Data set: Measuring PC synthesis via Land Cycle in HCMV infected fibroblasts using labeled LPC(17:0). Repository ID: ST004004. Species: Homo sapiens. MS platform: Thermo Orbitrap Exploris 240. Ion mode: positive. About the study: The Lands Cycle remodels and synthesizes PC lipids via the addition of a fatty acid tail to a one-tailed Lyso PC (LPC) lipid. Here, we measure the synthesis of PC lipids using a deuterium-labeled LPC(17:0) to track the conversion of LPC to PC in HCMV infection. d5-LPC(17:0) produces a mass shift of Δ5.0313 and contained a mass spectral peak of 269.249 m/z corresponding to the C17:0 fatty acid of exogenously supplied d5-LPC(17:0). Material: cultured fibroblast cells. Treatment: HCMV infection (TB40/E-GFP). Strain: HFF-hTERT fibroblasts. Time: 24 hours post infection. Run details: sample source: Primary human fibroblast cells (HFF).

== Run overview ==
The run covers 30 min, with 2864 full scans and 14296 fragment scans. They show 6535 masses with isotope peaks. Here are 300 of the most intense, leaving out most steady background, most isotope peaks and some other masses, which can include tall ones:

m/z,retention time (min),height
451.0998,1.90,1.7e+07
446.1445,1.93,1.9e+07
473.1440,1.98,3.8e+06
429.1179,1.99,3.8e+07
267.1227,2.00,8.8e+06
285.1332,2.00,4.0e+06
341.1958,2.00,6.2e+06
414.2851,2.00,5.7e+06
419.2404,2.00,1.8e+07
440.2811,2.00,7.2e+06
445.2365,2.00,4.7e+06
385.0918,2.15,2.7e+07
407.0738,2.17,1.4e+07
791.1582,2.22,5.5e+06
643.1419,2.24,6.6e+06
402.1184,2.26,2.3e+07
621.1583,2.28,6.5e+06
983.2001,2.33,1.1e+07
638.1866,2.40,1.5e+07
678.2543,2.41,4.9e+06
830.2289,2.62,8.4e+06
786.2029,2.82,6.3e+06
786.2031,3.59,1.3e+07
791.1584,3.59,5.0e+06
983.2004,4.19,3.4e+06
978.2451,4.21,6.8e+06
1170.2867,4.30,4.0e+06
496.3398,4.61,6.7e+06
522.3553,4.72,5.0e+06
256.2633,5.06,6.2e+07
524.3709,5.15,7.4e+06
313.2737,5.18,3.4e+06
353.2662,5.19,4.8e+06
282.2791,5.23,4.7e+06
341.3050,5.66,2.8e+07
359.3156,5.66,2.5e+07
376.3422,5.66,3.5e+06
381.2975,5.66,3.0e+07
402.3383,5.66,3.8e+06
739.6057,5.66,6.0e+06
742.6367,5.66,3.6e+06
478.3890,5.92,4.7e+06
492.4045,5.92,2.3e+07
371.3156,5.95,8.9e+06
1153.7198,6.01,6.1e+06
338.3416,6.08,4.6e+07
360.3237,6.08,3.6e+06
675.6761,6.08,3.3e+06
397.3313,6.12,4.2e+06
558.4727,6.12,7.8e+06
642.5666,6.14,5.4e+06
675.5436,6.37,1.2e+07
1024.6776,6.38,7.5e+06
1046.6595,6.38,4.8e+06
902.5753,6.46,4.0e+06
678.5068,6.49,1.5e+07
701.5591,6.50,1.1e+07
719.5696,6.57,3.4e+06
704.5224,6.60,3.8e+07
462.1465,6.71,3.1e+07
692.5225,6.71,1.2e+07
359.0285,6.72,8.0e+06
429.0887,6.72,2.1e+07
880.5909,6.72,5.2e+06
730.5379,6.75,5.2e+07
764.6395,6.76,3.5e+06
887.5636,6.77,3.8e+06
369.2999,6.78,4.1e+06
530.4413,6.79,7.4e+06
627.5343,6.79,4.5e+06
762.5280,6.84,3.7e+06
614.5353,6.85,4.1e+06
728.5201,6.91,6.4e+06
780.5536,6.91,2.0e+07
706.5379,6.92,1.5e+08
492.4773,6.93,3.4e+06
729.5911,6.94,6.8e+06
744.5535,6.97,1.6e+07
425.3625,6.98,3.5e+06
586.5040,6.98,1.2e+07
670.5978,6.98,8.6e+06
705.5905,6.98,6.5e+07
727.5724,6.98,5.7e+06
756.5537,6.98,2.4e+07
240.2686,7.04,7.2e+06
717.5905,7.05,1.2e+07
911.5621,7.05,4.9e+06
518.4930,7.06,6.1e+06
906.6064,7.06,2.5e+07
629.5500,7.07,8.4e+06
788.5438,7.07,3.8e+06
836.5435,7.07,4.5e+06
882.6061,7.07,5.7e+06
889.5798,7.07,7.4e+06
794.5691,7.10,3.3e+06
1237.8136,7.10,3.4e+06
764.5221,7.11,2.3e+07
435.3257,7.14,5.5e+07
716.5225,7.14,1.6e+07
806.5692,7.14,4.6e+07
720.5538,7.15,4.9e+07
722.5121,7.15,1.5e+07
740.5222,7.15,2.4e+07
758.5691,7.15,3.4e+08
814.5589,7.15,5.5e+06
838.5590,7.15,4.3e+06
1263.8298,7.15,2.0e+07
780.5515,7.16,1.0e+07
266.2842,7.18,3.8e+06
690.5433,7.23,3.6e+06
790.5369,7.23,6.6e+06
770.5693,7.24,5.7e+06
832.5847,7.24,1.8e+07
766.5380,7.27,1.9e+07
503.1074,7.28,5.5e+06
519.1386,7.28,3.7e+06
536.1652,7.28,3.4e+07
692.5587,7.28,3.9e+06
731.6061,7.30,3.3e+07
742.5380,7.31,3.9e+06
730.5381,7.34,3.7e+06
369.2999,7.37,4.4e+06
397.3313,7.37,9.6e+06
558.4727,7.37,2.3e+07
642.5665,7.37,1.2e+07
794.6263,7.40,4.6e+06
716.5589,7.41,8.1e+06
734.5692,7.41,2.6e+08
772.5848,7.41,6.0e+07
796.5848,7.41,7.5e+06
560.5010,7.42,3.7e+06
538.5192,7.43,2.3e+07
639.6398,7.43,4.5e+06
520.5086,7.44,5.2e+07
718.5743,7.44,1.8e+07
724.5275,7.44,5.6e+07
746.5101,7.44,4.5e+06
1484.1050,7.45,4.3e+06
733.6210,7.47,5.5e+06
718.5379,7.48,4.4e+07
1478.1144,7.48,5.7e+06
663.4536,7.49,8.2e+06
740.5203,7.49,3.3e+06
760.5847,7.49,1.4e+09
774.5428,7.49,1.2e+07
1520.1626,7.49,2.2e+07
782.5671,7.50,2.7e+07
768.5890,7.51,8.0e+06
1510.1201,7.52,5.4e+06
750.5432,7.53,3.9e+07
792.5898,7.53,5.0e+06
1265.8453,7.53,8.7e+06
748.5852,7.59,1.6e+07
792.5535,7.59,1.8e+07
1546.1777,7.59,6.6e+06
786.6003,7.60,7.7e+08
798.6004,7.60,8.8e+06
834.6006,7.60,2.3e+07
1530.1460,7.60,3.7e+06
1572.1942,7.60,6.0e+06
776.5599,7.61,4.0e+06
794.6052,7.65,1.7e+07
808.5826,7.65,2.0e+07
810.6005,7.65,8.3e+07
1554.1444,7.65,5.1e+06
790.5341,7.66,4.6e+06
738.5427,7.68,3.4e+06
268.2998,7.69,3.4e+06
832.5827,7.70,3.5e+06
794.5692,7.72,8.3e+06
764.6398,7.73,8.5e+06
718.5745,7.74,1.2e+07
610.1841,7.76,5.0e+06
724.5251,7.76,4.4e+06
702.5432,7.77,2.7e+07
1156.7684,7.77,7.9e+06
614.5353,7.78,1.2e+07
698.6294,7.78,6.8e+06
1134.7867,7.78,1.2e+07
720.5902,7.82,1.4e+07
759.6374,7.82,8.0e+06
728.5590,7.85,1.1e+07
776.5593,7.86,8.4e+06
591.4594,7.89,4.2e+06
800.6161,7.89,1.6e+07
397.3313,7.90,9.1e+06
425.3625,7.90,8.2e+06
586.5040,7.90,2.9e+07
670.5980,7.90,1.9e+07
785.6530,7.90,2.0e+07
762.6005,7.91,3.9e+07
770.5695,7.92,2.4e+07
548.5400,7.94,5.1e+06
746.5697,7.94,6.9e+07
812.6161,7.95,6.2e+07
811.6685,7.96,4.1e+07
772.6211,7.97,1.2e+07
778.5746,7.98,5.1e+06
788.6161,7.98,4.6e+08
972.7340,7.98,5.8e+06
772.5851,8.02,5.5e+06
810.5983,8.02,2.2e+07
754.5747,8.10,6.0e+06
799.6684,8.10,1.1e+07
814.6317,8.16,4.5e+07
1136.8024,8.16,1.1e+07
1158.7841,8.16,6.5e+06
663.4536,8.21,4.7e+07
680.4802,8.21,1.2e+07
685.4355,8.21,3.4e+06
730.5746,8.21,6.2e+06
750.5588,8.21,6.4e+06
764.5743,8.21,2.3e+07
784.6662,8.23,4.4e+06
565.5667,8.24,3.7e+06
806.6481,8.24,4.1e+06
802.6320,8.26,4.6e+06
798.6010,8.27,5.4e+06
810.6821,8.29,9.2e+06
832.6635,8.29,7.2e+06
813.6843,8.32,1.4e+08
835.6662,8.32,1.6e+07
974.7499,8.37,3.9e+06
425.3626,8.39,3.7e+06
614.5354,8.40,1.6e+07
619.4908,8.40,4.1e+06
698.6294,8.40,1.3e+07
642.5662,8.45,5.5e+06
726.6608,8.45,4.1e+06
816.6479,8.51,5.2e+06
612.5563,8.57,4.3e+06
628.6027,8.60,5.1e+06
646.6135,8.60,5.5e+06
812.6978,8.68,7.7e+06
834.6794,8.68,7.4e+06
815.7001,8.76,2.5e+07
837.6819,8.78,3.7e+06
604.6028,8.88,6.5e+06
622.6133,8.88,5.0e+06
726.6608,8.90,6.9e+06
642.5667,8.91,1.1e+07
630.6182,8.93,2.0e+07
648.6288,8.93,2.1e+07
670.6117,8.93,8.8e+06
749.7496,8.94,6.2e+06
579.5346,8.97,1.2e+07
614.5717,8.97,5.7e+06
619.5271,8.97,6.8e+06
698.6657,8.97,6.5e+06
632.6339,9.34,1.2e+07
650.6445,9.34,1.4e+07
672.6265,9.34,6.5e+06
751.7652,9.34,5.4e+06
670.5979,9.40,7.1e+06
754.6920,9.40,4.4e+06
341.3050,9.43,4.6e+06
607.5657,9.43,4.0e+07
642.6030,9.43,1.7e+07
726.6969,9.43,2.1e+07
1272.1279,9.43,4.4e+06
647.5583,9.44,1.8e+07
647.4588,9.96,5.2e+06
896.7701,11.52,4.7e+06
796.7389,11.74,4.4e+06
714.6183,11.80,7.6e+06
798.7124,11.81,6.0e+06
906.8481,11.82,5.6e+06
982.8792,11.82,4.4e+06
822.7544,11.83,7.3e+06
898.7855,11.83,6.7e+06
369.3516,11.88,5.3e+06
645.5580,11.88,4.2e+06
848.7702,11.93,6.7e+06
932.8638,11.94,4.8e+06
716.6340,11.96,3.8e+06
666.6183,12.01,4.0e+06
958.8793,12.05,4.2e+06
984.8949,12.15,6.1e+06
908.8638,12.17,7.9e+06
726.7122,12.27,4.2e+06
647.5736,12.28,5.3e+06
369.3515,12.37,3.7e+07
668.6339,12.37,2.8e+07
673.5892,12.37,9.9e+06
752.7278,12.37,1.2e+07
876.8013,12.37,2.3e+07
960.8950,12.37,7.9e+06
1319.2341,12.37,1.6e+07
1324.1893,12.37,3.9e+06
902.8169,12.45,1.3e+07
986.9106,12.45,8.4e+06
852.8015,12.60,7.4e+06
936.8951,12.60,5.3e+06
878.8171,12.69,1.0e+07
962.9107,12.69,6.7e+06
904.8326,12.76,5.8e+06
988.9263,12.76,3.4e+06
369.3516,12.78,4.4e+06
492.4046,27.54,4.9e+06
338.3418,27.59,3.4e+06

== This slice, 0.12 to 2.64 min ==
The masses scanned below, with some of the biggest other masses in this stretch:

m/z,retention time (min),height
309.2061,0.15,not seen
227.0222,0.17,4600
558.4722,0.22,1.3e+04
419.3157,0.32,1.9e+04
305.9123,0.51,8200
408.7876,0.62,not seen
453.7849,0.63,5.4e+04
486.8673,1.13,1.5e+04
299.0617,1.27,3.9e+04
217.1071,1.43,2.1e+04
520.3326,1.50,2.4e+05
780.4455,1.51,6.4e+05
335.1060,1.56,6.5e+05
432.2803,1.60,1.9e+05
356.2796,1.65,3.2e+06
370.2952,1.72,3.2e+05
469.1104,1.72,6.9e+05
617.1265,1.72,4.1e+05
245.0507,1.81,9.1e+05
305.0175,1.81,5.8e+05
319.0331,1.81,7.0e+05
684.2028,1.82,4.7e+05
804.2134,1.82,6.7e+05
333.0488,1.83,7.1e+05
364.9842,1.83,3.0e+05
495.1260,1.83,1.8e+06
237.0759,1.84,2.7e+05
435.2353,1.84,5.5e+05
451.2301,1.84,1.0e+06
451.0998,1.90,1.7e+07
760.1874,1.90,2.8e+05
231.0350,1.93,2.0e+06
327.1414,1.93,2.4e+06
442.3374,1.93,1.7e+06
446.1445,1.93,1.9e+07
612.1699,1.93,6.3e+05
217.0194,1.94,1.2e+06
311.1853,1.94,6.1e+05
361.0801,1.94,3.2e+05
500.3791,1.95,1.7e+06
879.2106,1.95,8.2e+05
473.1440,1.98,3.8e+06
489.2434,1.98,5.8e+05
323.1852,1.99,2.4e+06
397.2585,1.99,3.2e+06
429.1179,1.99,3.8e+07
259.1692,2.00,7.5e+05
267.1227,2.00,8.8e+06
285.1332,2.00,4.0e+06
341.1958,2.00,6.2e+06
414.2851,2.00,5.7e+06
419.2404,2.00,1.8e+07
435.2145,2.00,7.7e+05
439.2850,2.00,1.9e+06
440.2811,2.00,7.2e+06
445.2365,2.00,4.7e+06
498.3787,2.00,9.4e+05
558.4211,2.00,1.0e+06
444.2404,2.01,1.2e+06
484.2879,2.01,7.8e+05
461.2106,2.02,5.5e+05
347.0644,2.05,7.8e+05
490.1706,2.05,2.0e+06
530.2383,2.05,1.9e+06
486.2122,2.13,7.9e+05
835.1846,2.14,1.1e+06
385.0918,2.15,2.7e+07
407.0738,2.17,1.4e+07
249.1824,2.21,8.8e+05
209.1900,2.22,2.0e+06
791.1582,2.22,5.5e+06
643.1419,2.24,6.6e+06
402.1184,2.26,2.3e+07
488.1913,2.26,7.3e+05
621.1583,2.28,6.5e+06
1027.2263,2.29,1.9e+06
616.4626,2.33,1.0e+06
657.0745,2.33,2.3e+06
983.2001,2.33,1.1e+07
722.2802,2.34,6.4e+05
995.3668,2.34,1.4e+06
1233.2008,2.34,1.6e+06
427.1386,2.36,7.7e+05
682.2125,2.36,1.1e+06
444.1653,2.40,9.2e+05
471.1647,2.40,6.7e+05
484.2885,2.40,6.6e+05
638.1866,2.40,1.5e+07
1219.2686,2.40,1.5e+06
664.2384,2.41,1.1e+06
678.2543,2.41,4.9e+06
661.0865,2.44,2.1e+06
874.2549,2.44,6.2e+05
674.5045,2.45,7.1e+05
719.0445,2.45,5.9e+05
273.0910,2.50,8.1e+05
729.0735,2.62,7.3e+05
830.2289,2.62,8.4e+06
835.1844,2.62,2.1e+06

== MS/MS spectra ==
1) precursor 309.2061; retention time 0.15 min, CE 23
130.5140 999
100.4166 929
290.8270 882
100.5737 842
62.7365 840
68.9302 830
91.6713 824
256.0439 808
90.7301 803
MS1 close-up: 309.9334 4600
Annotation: Best ion formula, uncertain: C18H29O4+. Much of the strong signal is not assigned to this ion.

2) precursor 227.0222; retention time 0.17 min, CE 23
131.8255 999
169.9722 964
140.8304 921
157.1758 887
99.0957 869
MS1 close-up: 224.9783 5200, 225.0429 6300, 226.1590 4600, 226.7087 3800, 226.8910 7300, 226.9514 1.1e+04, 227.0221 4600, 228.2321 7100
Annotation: Reads as inorganic or metal-containing ion. Estimated probability 0.65. The spectrum may be mixed.

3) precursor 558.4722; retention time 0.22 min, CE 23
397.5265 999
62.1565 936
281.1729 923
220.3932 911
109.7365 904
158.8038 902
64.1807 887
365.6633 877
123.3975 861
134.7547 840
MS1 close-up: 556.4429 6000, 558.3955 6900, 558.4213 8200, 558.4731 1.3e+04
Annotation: Best ion formula, uncertain: C32H64NO6+. A better scan would help confirm this. Much of the strong signal is not assigned to this ion. The spectrum may be mixed.

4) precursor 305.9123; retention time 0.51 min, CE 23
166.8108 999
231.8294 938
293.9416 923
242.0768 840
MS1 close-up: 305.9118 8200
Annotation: Reads as inorganic or metal-containing ion. Estimated probability 0.65.

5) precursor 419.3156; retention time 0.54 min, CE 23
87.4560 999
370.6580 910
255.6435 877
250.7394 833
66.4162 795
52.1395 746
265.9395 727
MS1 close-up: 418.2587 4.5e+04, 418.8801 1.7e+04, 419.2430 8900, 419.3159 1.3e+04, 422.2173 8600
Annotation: Best ion formula, uncertain: C26H43O4+. Much of the strong signal is not assigned to this ion. The spectrum may be mixed.

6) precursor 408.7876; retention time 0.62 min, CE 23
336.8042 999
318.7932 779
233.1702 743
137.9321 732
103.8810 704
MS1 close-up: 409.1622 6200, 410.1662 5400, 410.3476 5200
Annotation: Reads as inorganic or metal-containing ion. Estimated probability 0.65.

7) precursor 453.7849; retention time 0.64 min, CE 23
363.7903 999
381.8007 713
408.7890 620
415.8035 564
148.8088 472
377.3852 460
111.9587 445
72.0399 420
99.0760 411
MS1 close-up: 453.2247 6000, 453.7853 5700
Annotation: Reads as inorganic or metal-containing ion. Estimated probability 0.65. The spectrum may be mixed.

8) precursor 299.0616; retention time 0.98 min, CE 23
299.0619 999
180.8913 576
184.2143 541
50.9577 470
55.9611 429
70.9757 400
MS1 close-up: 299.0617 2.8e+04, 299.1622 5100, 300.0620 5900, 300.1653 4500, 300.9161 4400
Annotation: Reads as inorganic or metal-containing ion. Estimated probability 0.65.

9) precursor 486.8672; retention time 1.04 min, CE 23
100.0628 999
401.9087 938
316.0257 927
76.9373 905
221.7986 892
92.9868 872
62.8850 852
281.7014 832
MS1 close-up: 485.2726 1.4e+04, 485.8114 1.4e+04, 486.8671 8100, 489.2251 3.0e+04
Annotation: Reads as inorganic or metal-containing ion. Estimated probability 0.65.

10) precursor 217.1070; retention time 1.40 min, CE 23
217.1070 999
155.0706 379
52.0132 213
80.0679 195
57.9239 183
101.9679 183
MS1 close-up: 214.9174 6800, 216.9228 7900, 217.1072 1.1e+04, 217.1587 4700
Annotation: Best ion formula, uncertain: C10H17O5+. This ion alone may not settle the call. The spectrum may be mixed.

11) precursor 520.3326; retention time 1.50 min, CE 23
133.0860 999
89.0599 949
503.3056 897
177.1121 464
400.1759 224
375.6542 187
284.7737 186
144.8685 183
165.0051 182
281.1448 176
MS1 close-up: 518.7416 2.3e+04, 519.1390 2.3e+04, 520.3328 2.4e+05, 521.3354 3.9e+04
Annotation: [M+NH4]+ of C22H46O12; best candidate, uncertain: undecaethylene glycol, OCCOCCOCCOCCOCCOCCOCCOCCOCCOCCOCCO. Estimated probability 0.59. Class: Organooxygen compounds.
Assigned peaks:
- 503.3056 C22H47O12+ (loss of NH3)
- 177.1121 C8H17O4+
- 133.0860 C6H13O3+
- 89.0599 C4H9O2+
Possible structures for C22H46O12 [M+NH4]+ (probability):
- 0.59 undecaethylene glycol, OCCOCCOCCOCCOCCOCCOCCOCCOCCOCCOCCO
- 0.41 none of these

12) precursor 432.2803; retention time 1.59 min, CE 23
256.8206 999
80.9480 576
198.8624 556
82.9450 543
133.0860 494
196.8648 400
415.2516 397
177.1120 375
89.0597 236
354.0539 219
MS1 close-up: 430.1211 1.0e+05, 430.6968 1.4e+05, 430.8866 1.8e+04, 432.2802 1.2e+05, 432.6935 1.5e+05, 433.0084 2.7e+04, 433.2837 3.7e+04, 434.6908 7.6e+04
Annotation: The ion is C18H42NO10+. Much of the strong signal is not assigned to this ion. The spectrum may be mixed.

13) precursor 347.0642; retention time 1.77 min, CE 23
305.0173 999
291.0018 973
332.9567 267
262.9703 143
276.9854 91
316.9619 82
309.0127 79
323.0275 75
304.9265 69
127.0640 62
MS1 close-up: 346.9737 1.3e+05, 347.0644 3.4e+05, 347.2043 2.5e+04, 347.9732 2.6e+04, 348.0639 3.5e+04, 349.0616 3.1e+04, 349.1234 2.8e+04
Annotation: Formula candidates: C18H20BrO2+ 0.66. Assuming C18H20BrO2+: peaks explained: 305.0173 C15H14BrO2+, 291.0018 C14H12BrO2+, 276.9854 C13H10BrO2+, 262.9703 C12H8BrO2+. Precursor loses C3H6 to 305.0173, C4H8 to 291.0018.

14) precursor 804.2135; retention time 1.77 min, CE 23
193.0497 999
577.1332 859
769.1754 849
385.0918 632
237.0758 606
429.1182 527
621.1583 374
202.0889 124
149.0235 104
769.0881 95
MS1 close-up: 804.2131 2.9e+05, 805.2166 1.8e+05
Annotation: Ion C40H38NO17+, likely [M+NH4]+ of C40H34O17; structure open. Estimated probability 0.83.
Assigned peaks:
- 769.1754 C40H33O16+ (loss of H2O + NH3)
- 621.1583 C32H29O13+ (loss of C8H9NO4)
- 577.1332 C30H25O12+
- 429.1182 C22H21O9+
- 385.0918 C20H17O8+
- 237.0758 C12H13O5+
- 193.0497 C10H9O4+
- 149.0235 C8H5O3+
Possible structures for C40H34O17 [M+NH4]+ (probability):
- 0.45 O=C(O)c1ccc(C(=O)OCCOC(=O)c2ccc(C(=O)OCCOC(=O)c3ccc(C(=O)OCCOC(=O)c4ccc(C(=O)OCCO)cc4)cc3)cc2)cc1
- 0.55 none of these

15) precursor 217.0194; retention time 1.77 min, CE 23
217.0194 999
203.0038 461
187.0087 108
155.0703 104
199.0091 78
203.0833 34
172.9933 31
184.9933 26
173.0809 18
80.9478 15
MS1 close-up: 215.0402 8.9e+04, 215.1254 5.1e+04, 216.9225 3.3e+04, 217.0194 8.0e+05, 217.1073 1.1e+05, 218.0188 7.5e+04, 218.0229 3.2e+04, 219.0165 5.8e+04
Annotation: Formula candidates: C5H13O5S2+ 0.28; C7H10N2O2PS+ 0.24. Precursor loses H2O to 199.0091, CH2O to 187.0087.

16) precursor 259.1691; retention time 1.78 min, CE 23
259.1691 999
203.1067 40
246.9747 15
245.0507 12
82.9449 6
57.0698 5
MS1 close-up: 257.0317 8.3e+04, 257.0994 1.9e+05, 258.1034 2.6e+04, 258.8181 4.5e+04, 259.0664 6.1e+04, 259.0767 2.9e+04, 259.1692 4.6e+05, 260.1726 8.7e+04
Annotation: The ion is C17H23O2+. A better scan would help confirm this. Estimated probability 0.97.
Assigned peaks:
- 259.1691 C17H23O2+ precursor
- 203.1067 C13H15O2+ (loss of C4H8)
- 57.0698 C4H9+

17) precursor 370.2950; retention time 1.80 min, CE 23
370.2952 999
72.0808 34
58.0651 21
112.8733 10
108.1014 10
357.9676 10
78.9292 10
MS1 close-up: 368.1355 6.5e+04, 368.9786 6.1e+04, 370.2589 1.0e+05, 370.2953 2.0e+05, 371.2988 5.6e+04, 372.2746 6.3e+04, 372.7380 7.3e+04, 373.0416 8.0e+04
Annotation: Best ion formula, uncertain: C21H40NO4+. Estimated probability 0.68.
Assigned peaks:
- 370.2952 C21H40NO4+ precursor
- 72.0808 C4H10N+
- 58.0651 C3H8N+

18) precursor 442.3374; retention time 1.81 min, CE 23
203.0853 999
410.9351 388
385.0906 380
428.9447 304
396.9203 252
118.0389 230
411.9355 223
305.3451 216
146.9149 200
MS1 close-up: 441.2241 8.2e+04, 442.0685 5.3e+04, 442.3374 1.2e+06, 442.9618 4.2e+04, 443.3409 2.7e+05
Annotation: Best ion formula, uncertain: C21H48NO8+. A better scan would help confirm this. Much of the strong signal is not assigned to this ion.

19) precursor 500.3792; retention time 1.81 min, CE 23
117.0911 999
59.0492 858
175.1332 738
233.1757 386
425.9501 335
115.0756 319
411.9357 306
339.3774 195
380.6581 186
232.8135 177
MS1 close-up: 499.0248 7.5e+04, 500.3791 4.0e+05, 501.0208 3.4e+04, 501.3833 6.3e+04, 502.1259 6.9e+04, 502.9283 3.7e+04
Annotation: [M+NH4]+ of C24H50O9, probably PPG (8), CC(O)COC(C)COC(C)COC(C)COC(C)COC(C)COC(C)COC(C)CO. Estimated probability 0.77.
Assigned peaks:
- 175.1332 C9H19O3+
- 117.0911 C6H13O2+
- 115.0756 C6H11O2+
- 59.0492 C3H7O+
Possible structures for C24H50O9 [M+NH4]+ (probability):
- 0.77 PPG (8), CC(O)COC(C)COC(C)COC(C)COC(C)COC(C)COC(C)COC(C)CO
- 0.23 none of these

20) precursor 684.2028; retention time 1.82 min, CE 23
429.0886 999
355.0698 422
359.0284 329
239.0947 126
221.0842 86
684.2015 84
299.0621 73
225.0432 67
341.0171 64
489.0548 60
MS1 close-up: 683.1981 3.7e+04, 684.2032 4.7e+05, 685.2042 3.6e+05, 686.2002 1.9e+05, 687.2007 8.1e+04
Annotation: Reads as siloxane background ion. Estimated probability 0.95.

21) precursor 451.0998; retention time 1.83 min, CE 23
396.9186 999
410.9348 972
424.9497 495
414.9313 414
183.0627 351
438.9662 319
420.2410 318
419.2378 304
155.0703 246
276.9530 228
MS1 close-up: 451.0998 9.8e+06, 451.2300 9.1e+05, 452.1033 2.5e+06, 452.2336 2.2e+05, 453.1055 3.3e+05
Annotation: Best ion formula, uncertain: C22H20NaO9+. This ion alone may not settle the call. Much of the strong signal is not assigned to this ion.

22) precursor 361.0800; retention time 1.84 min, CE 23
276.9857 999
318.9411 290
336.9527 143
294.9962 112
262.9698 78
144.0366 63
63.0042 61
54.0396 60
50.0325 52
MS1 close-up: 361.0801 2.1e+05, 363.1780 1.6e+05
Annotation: Formula candidates: C20H16ClF2O2+ 0.10.

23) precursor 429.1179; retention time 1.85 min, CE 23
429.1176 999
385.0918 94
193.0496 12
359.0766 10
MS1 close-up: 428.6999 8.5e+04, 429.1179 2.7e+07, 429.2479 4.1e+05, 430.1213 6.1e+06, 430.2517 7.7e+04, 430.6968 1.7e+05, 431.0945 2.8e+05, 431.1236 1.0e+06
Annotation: Appears at about the same time as scan 21, and the two masses fit one molecule, C22H20O9, as [M+Na]+ there and [M+H]+ here. That would make the ion C22H21O9+.
Assigned peaks:
- 429.1176 C22H21O9+ precursor
- 385.0918 C20H17O8+ (loss of C2H4O)
- 359.0766 C18H15O8+ (loss of C4H6O)
- 193.0496 C10H9O4+

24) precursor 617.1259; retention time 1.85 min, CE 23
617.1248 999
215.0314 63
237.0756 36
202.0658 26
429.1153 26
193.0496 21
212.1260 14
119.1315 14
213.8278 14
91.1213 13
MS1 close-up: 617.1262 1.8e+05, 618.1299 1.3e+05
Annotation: [M+Na]+ of C30H26O13; best candidate, uncertain: O=C(O)c1ccc(C(=O)OCCOC(=O)c2ccc(C(=O)OCCOC(=O)c3ccc(C(=O)OCCO)cc3)cc2)cc1. Estimated probability 0.63. Class: Carboxylic acids and derivatives.
Assigned peaks:
- 617.1248 C30H26NaO13+ precursor
- 237.0756 C12H13O5+
- 215.0314 C10H8NaO4+
- 193.0496 C10H9O4+
Possible structures for C30H26O13 [M+Na]+ (probability):
- 0.63 O=C(O)c1ccc(C(=O)OCCOC(=O)c2ccc(C(=O)OCCOC(=O)c3ccc(C(=O)OCCO)cc3)cc2)cc1
- 0.37 none of these

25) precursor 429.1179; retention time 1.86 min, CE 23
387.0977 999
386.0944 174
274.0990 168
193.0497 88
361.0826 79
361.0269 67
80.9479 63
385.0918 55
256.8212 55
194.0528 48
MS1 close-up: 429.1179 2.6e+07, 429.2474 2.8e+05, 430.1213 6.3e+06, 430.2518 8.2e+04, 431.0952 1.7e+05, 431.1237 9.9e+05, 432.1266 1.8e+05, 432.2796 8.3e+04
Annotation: Appears at about the same time as scan 21, and the two masses fit one molecule, C22H20O9, as [M+Na]+ there and [M+H]+ here. The ion is then C22H21O9+.

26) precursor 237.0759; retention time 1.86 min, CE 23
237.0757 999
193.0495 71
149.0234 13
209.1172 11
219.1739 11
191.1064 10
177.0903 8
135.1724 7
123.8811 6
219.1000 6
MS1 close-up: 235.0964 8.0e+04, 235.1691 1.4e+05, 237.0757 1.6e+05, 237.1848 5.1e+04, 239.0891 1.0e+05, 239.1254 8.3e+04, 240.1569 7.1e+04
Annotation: Elutes with scan 14, whose fragments include this mass, so it may be a piece formed before the scan. Without that clue: Best ion formula, uncertain: C12H13O5+. A better scan would help confirm this. Estimated probability 0.90.
Assigned peaks:
- 237.0757 C12H13O5+ precursor
- 193.0495 C10H9O4+ (loss of C2H4O)
- 149.0234 C8H5O3+ (loss of C4H8O2)
Possible structures for C12H12O5 [M+H]+ (probability):
- 0.21 O=C1OCCOCCOC(=O)c2ccc1cc2
- 0.04 O=C1OCCOCCOC(=O)c2cccc1c2
- 0.03 8-methoxy-5-(methoxymethoxy)chromen-2-one, COCOc1ccc(OC)c2oc(=O)ccc12
- 0.72 none of these

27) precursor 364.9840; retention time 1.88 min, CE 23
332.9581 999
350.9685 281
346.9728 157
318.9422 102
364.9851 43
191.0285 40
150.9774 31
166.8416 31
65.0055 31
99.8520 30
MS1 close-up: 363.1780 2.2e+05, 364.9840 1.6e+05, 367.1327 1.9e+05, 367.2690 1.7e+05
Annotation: Reads as inorganic or metal-containing ion. Estimated probability 0.80.

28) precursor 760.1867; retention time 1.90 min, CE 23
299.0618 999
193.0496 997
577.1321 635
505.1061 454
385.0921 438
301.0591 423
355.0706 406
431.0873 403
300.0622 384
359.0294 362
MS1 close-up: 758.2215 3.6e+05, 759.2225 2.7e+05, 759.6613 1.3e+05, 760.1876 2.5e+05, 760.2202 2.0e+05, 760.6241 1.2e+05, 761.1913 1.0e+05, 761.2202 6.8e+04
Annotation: Best ion formula, uncertain: C38H34NO16+. Estimated probability 0.78. The spectrum may be mixed.
Assigned peaks:
- 577.1321 C30H25O12+ (loss of C8H9NO4)
- 505.1061 C19H23NO15+•
- 385.0921 C20H17O8+
- 193.0496 C10H9O4+

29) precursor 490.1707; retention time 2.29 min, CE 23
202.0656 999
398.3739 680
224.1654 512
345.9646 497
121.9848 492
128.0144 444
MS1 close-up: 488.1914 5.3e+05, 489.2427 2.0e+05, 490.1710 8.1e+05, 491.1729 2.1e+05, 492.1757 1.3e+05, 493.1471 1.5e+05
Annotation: Best ion formula, uncertain: C24H28NO10+. This ion alone may not settle the call. Estimated probability 0.89.
Assigned peaks:
- 224.1654 C13H22NO2+
- 202.0656 C15H8N+

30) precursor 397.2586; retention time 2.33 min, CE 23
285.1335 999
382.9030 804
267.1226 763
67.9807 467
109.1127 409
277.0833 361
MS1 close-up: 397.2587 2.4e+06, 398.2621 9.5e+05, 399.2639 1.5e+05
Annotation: Best ion formula, uncertain: C22H37O6+.

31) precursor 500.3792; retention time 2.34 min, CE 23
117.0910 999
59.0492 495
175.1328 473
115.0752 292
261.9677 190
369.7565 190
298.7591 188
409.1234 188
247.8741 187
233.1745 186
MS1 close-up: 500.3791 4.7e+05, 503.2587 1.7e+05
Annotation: [M+NH4]+ of C24H50O9; best candidate, uncertain: PPG (8), CC(O)COC(C)COC(C)COC(C)COC(C)COC(C)COC(C)COC(C)CO. Estimated probability 0.52.
Assigned peaks:
- 233.1745 C12H25O4+
- 175.1328 C9H19O3+
- 117.0910 C6H13O2+
- 115.0752 C6H11O2+
- 59.0492 C3H7O+
Possible structures for C24H50O9 [M+NH4]+ (probability):
- 0.52 PPG (8), CC(O)COC(C)COC(C)COC(C)COC(C)COC(C)COC(C)COC(C)CO
- 0.48 none of these

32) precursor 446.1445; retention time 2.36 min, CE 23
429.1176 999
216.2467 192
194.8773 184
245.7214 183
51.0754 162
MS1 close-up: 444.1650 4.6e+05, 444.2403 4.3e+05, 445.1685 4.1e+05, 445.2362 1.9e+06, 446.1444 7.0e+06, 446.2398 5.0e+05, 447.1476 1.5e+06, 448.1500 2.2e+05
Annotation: This mass peaks at the same time as that of scan 21, and the two masses fit one molecule, C22H20O9, as [M+Na]+ there and [M+NH4]+ here. The ion is then C22H24NO9+.
Assigned peaks:
- 429.1176 C22H21O9+ (loss of NH3)

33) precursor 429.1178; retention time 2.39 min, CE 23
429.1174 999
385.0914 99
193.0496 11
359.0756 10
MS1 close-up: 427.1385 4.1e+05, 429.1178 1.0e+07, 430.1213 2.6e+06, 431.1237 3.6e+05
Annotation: This mass peaks at the same time as that of scan 21, and together they fit one molecule, C22H20O9, as [M+Na]+ there and [M+H]+ here. The ion is then C22H21O9+.
Assigned peaks:
- 429.1174 C22H21O9+ precursor
- 385.0914 C20H17O8+ (loss of C2H4O)
- 359.0756 C18H15O8+ (loss of C4H6O)
- 193.0496 C10H9O4+

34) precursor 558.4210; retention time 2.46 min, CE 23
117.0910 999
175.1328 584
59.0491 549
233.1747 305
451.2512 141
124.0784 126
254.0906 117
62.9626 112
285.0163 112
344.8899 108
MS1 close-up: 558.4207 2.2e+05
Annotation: [M+NH4]+ of C27H56O10, probably PPG (9), CC(O)COC(C)COC(C)COC(C)COC(C)COC(C)COC(C)COC(C)COC(C)CO. Estimated probability 0.82.
Assigned peaks:
- 233.1747 C12H25O4+
- 175.1328 C9H19O3+
- 117.0910 C6H13O2+
- 59.0491 C3H7O+
Possible structures for C27H56O10 [M+NH4]+ (probability):
- 0.82 PPG (9), CC(O)COC(C)COC(C)COC(C)COC(C)COC(C)COC(C)COC(C)COC(C)CO
- 0.18 none of these

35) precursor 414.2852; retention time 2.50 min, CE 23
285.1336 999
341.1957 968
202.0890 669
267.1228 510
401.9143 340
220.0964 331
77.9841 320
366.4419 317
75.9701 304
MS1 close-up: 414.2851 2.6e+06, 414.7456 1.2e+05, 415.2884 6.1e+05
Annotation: Best ion formula, uncertain: C22H40NO6+. This ion alone may not settle the call. Much of the strong signal is not assigned to this ion.

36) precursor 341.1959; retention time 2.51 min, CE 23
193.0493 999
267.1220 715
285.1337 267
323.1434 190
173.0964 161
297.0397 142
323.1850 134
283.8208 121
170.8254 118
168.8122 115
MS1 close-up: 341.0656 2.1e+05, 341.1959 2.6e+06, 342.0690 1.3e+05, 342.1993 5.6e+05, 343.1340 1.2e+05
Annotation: Appears at about the same time as scan 35, which has this ion among its fragments, so it may be a piece formed before the scan. From this scan alone: Best ion formula, uncertain: C18H29O6+. This ion alone may not settle the call.

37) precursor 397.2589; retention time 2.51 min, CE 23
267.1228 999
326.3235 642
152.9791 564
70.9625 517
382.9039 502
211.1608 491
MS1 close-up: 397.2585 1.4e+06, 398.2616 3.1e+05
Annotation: Best ion formula, uncertain: C22H37O6+. A better scan would help confirm this.

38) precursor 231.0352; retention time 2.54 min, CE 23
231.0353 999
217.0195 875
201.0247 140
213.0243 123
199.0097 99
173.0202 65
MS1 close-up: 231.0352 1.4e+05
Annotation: Reads as metal adduct ion. Estimated probability 0.51.

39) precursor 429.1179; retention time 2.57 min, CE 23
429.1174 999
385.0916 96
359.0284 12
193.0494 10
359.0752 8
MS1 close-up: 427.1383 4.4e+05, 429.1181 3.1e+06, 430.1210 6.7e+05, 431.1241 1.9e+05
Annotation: This mass peaks at the same time as that of scan 21, and together they fit one molecule, C22H20O9, as [M+Na]+ there and [M+H]+ here. Without that clue: Reads as siloxane background ion. A better scan would help confirm this. Estimated probability 0.93.

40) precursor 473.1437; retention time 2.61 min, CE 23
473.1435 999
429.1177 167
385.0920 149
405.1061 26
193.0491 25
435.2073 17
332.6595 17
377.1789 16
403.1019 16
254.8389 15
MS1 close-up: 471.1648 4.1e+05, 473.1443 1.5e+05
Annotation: [M+H]+ of C24H24O10; a weak lead is O=C1OCCOCCOC(=O)c2cccc(c2)C(=O)OCCOCCOC(=O)c2cccc1c2 or something close to it. Estimated probability 0.52.
Assigned peaks:
- 473.1435 C24H25O10+ precursor
- 429.1177 C22H21O9+ (loss of C2H4O)
- 403.1019 C20H19O9+ (loss of C4H6O)
- 385.0920 C20H17O8+ (loss of C4H8O2)
- 193.0491 C10H9O4+

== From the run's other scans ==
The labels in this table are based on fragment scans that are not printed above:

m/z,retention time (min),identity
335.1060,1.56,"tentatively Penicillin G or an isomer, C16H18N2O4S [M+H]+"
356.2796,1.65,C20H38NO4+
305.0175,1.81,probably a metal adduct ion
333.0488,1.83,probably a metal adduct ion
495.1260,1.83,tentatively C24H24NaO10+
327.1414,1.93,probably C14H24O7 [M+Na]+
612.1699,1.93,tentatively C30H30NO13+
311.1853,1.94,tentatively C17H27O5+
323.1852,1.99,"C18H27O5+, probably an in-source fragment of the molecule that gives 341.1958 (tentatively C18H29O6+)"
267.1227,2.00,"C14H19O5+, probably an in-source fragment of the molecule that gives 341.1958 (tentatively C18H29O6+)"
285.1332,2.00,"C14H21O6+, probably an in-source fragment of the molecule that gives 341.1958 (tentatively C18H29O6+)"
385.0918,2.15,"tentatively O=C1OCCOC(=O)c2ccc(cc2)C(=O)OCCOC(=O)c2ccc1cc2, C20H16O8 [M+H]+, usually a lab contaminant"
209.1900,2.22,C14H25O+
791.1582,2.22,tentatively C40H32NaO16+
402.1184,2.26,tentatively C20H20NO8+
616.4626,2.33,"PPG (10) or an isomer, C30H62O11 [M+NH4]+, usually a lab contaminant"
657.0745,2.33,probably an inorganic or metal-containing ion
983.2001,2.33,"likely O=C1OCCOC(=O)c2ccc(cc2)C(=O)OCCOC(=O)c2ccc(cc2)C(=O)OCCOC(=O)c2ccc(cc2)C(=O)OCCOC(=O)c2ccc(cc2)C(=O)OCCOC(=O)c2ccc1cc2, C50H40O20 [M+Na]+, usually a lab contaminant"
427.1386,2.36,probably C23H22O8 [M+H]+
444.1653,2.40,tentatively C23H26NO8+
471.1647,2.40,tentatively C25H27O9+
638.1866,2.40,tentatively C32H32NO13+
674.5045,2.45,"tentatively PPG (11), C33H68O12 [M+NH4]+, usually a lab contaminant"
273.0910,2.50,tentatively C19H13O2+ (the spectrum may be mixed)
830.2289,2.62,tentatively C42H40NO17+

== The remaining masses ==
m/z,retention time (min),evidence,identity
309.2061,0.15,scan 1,"tentatively C18H29O4+ (the spectrum may be mixed) (not in the survey scan, so doubtful)"
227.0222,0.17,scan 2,probably an inorganic or metal-containing ion
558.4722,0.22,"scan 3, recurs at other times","tentatively C32H64NO6+ (the spectrum may be mixed) (perhaps background, or a peak's tail)"
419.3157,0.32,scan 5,tentatively C26H43O4+ (the spectrum may be mixed)
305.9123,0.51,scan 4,probably an inorganic or metal-containing ion
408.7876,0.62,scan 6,"probably an inorganic or metal-containing ion (not in the survey scan, so doubtful)"
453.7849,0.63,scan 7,probably an inorganic or metal-containing ion
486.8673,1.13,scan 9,probably an inorganic or metal-containing ion
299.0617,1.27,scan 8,probably an inorganic or metal-containing ion
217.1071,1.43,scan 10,tentatively C10H17O5+ (the spectrum may be mixed)
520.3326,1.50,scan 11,"tentatively undecaethylene glycol, C22H46O12 [M+NH4]+, usually a lab contaminant"
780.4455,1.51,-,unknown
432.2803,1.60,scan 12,probably C18H42NO10+ (the spectrum may be mixed)
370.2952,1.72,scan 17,tentatively C21H40NO4+
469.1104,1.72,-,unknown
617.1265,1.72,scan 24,"tentatively O=C(O)c1ccc(C(=O)OCCOC(=O)c2ccc(C(=O)OCCOC(=O)c3ccc(C(=O)OCCO)cc3)cc2)cc1, C30H26O13 [M+Na]+, usually a lab contaminant"
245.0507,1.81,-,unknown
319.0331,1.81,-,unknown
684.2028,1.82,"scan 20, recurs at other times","probably a siloxane background ion (perhaps background, or a peak's tail)"
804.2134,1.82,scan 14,probably C40H34O17 [M+NH4]+
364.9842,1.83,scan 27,probably an inorganic or metal-containing ion
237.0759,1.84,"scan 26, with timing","C12H13O5+, probably an in-source fragment of the molecule that gives 804.2134 (C40H34O17)"
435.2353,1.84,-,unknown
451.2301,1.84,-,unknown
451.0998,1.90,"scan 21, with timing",probably [M+Na]+ of the molecule that gives 429.1179 (tentatively C22H20O9)
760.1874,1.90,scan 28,tentatively C38H34NO16+ (the spectrum may be mixed)
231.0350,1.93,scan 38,probably a metal adduct ion
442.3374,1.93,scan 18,tentatively C21H48NO8+ (the spectrum may be mixed)
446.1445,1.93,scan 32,tentatively C22H24NO9+
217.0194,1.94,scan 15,unknown
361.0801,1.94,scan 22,unknown
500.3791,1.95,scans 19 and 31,"likely PPG (8), C24H50O9 [M+NH4]+, usually a lab contaminant"
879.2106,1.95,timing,probably [2M+Na]+ of the molecule that gives 429.1179 (tentatively C22H20O9)
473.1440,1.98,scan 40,"tentatively O=C1OCCOCCOC(=O)c2cccc(c2)C(=O)OCCOCCOC(=O)c2cccc1c2 or an isomer, C24H24O10 [M+H]+, usually a lab contaminant"
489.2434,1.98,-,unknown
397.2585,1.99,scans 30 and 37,tentatively C22H37O6+
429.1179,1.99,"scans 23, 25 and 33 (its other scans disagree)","tentatively C22H21O9+, which with 451.0998 and 879.2106 fits [M+H]+ of C22H20O9"
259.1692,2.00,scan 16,probably C17H23O2+
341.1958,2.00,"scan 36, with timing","C18H29O6+, probably an in-source fragment of the molecule that gives 414.2851 (tentatively C22H36O6)"
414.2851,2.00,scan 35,"tentatively C22H40NO6+ (the spectrum may be mixed), which with 419.2404, 435.2145 and 341.1958 fits [M+NH4]+ of C22H36O6"
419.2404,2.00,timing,probably [M+Na]+ of the molecule that gives 414.2851 (tentatively C22H36O6)
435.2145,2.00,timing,probably [M+K]+ of the molecule that gives 414.2851 (tentatively C22H36O6)
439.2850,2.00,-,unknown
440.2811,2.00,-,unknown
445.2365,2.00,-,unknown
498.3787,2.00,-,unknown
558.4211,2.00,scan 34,"likely PPG (9), C27H56O10 [M+NH4]+, usually a lab contaminant"
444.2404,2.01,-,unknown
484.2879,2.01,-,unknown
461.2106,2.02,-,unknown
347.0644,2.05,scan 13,unknown
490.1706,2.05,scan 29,tentatively C24H28NO10+
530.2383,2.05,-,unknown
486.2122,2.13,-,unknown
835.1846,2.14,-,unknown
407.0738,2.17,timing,"probably [M+Na]+ of the molecule that gives 385.0918 (C20H16O8), usually a lab contaminant"
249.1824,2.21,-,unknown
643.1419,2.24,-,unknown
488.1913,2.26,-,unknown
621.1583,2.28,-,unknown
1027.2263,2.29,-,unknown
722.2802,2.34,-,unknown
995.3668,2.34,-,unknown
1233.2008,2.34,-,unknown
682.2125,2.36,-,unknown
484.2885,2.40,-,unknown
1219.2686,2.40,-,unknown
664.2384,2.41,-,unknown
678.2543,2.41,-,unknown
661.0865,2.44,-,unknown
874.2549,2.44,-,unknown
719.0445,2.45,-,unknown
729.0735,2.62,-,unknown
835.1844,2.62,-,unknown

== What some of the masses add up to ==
- At 1.82 min, 2 masses probably come from one molecule, C40H34O17: 804.2134 [M+NH4]+ and 237.0759 fragment.
- At 1.99 min, 3 masses probably come from one molecule, C22H20O9: 429.1179 [M+H]+, 451.0998 [M+Na]+ and 879.2106 [2M+Na]+.
- At 2.00 min, 4 masses probably come from one molecule, C22H36O6: 414.2851 [M+NH4]+, 419.2404 [M+Na]+, 435.2145 [M+K]+ and 341.1958 fragment.
- At 2.15 min, 2 masses probably come from one molecule, tentatively O=C1OCCOC(=O)c2ccc(cc2)C(=O)OCCOC(=O)c2ccc1cc2 (C20H16O8), usually a lab contaminant: 385.0918 [M+H]+ and 407.0738 [M+Na]+.